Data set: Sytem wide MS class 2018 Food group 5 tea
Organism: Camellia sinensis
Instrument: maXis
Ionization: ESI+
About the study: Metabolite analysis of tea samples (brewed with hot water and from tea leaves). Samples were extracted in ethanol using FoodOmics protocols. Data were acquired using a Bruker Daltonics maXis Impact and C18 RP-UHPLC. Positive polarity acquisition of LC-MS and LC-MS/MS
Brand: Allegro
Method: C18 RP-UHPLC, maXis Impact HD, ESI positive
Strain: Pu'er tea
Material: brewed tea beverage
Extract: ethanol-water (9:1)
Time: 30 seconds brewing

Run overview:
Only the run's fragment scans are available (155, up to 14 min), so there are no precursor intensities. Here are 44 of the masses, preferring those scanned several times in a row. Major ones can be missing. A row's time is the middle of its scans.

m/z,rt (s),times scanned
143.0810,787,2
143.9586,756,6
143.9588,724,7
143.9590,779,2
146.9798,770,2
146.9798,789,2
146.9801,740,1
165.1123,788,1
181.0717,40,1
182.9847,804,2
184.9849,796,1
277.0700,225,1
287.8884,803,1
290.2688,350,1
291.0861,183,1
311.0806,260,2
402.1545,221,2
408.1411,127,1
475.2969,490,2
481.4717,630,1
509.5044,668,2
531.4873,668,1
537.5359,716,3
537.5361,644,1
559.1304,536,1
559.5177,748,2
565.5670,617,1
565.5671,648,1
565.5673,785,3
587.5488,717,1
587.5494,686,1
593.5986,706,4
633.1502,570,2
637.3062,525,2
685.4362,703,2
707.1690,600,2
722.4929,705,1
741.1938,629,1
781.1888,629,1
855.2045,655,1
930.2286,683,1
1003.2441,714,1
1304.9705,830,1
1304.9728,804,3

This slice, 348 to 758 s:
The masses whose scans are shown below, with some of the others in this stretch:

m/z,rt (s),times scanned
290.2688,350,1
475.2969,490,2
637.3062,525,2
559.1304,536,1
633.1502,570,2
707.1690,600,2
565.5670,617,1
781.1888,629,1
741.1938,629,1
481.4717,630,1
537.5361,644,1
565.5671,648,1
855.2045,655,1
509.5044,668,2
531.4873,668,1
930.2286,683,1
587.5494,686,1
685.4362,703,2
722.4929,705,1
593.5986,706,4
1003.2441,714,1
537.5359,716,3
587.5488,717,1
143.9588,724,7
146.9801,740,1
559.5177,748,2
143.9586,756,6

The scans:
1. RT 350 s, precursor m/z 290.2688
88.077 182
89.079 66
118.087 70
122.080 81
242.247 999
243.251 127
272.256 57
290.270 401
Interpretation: Ion C16H36NO3+, likely [M+H]+ of C16H35NO3; structure open. Estimated probability 0.81. Class: Organonitrogen compounds.
Annotated peaks: 118.087: C5H12NO2+; 122.080: C4H12NO3+; 242.247: C15H32NO+ (CH4O2 lost); 290.270: C16H36NO3+ (precursor)
Ranked candidates for C16H35NO3 [M+H]+: N,N-bis(2-hydroxyethyl)dodecan-1-amine oxide, CCCCCCCCCCCC[N+]([O-])(CCO)CCO 46%; none of these 54%

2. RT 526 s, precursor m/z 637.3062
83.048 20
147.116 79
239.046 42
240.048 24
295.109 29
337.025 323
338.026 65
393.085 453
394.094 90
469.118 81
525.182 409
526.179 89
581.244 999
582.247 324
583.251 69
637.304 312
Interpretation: Tentative composition C33H51O8P2+. Estimated probability 0.58.
Annotated peaks: 147.116: C11H15+; 239.046: C11H12O4P+; 393.085: C15H23O8P2+; 469.118: C21H27O8P2+; 525.182: C25H35O8P2+; 581.244: C29H43O8P2+ (C4H8 lost); 637.304: C33H51O8P2+ (precursor)
Ranked candidates for C33H50O8P2 [M+H]+: CC(C)(C)c1ccc(OP2(=O)OCC3(CO2)COP(=O)(Oc2ccc(C(C)(C)C)cc2C(C)(C)C)OC3)c(C(C)(C)C)c1 47%; none of these 53%

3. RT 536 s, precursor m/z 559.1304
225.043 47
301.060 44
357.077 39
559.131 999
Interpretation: Reads as siloxane background ion. This scan alone may not settle the call. Estimated probability 0.93.

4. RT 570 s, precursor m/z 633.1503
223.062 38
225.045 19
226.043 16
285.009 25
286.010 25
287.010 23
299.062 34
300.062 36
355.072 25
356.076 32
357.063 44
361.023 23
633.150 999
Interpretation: Reads as siloxane background ion. Estimated probability 0.95.

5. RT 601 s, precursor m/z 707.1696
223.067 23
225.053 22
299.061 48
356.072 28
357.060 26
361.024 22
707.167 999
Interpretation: Reads as siloxane background ion. This scan alone may not settle the call. Estimated probability 0.93.

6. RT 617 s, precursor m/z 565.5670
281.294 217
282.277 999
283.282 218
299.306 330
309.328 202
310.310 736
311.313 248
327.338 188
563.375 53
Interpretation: [M+H]+ of C36H72N2O2; probably N-[2-(hexadecanoylamino)ethyl]octadecanamide, CCCCCCCCCCCCCCCCCC(=O)NCCNC(=O)CCCCCCCCCCCCCCC or a near isomer. Estimated probability 0.73. Class: Fatty Acyls.
Annotated peaks: 281.294: C18H37N2+; 282.277: C18H36NO+; 299.306: C18H39N2O+; 309.328: C20H41N2+; 310.310: C20H40NO+; 327.338: C20H43N2O+

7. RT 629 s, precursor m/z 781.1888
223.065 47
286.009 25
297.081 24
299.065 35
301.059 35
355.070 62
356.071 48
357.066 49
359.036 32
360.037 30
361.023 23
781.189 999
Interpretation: Reads as siloxane background ion. Estimated probability 0.95.

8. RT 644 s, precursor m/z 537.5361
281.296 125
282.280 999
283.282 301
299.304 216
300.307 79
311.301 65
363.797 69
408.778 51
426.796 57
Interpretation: Tentatively N-[2-(hexadecanoylamino)ethyl]hexadecanamide, CCCCCCCCCCCCCCCC(=O)NCCNC(=O)CCCCCCCCCCCCCCC or a related isomer (C34H68N2O2, [M+H]+). Estimated probability 0.67. Class: Fatty Acyls.
Annotated peaks: 281.296: C18H37N2+; 282.280: C18H36NO+; 299.304: C18H39N2O+

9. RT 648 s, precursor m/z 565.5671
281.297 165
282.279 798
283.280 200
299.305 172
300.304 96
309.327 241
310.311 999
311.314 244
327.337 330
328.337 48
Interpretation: [M+H]+ of C36H72N2O2; probably N-[2-(hexadecanoylamino)ethyl]octadecanamide, CCCCCCCCCCCCCCCCCC(=O)NCCNC(=O)CCCCCCCCCCCCCCC or a near isomer. Estimated probability 0.73. Class: Fatty Acyls.
Annotated peaks: 282.279: C18H36NO+; 299.305: C18H39N2O+; 309.327: C20H41N2+; 310.311: C20H40NO+; 327.337: C20H43N2O+

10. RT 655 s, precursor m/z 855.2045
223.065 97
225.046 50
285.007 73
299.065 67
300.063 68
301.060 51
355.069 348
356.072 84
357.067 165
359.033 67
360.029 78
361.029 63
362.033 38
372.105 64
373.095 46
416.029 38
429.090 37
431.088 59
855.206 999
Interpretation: Reads as siloxane background ion. Estimated probability 0.95.

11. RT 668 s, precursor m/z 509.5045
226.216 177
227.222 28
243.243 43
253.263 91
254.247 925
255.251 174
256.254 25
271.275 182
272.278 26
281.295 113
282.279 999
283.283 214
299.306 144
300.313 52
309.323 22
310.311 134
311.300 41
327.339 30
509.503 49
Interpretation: Tentatively N-[2-(tetradecanoylamino)ethyl]hexadecanamide, CCCCCCCCCCCCCCCC(=O)NCCNC(=O)CCCCCCCCCCCCC or a related isomer (C32H64N2O2, [M+H]+). Estimated probability 0.50. Class: Fatty Acyls.
Annotated peaks: 226.216: C14H28NO+; 243.243: C14H31N2O+; 253.263: C16H33N2+; 254.247: C16H32NO+; 271.275: C16H35N2O+; 281.295: C18H37N2+; 282.279: C18H36NO+; 299.306: C18H39N2O+; 310.311: C20H40NO+; 509.503: C32H65N2O2+ (precursor)

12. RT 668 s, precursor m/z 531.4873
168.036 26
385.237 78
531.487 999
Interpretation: Elutes with scan 11, and together they fit one molecule, C32H64N2O2, as [M+H]+ there and [M+Na]+ here. So this ion is probably C32H64N2NaO2+.

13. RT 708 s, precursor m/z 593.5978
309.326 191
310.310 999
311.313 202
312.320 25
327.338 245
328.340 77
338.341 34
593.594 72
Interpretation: [M+H]+ of C38H76N2O2; probably CCCCCCCCCCCCCCCCCC(=O)NCCNC(=O)CCCCCCCCCCCCCCCCC or a near isomer. Estimated probability 0.75. Class: Fatty Acyls.
Annotated peaks: 309.326: C20H41N2+; 310.310: C20H40NO+; 327.338: C20H43N2O+; 593.594: C38H77N2O2+ (precursor)

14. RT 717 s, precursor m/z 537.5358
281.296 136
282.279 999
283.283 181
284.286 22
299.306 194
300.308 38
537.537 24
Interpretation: Tentatively N-[2-(hexadecanoylamino)ethyl]hexadecanamide, CCCCCCCCCCCCCCCC(=O)NCCNC(=O)CCCCCCCCCCCCCCC or a related isomer (C34H68N2O2, [M+H]+). Estimated probability 0.68. Class: Fatty Acyls.
Annotated peaks: 281.296: C18H37N2+; 282.279: C18H36NO+; 299.306: C18H39N2O+; 537.537: C34H69N2O2+ (precursor)

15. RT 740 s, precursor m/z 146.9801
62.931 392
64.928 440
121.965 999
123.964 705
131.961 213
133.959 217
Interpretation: Reads as inorganic or metal-containing ion. Estimated probability 0.80.

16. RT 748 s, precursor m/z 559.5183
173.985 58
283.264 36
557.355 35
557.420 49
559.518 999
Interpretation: Reads as inorganic or metal-containing ion. This scan alone may not settle the call. Estimated probability 0.77.

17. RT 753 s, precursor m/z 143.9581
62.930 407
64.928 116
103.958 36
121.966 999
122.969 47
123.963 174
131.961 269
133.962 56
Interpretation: Reads as inorganic or metal-containing ion. Estimated probability 0.80.

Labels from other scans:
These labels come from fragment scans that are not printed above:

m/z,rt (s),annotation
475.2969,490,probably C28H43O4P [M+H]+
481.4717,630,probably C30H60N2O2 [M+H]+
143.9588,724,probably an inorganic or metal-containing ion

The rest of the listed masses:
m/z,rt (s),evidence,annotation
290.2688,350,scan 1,probably C16H35NO3 [M+H]+
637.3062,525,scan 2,tentatively C33H51O8P2+
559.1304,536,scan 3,probably a siloxane background ion
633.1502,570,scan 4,probably a siloxane background ion
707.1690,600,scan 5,probably a siloxane background ion
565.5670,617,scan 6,"likely N-[2-(hexadecanoylamino)ethyl]octadecanamide or an isomer, C36H72N2O2 [M+H]+, usually a lab contaminant"
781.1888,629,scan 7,probably a siloxane background ion
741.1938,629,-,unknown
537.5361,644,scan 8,"tentatively N-[2-(hexadecanoylamino)ethyl]hexadecanamide or an isomer, C34H68N2O2 [M+H]+, usually a lab contaminant"
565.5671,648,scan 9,"likely N-[2-(hexadecanoylamino)ethyl]octadecanamide or an isomer, C36H72N2O2 [M+H]+, usually a lab contaminant"
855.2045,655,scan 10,probably a siloxane background ion
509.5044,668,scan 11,"tentatively N-[2-(tetradecanoylamino)ethyl]hexadecanamide or an isomer, C32H64N2O2 [M+H]+, usually a lab contaminant"
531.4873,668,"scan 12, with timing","probably [M+Na]+ of the molecule that gives 509.5044 (C32H64N2O2), usually a lab contaminant"
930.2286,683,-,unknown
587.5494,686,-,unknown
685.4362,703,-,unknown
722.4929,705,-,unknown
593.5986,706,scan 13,"likely CCCCCCCCCCCCCCCCCC(=O)NCCNC(=O)CCCCCCCCCCCCCCCCC or an isomer, C38H76N2O2 [M+H]+, usually a lab contaminant"
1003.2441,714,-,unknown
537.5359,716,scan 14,"tentatively N-[2-(hexadecanoylamino)ethyl]hexadecanamide or an isomer, C34H68N2O2 [M+H]+, usually a lab contaminant"
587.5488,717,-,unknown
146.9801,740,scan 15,probably an inorganic or metal-containing ion
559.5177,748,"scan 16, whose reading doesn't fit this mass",unknown
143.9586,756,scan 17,probably an inorganic or metal-containing ion

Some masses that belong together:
- At 668 s, 2 masses probably come from one molecule, tentatively N-[2-(tetradecanoylamino)ethyl]hexadecanamide or an isomer (C32H64N2O2), usually a lab contaminant: 509.5044 [M+H]+ and 531.4873 [M+Na]+.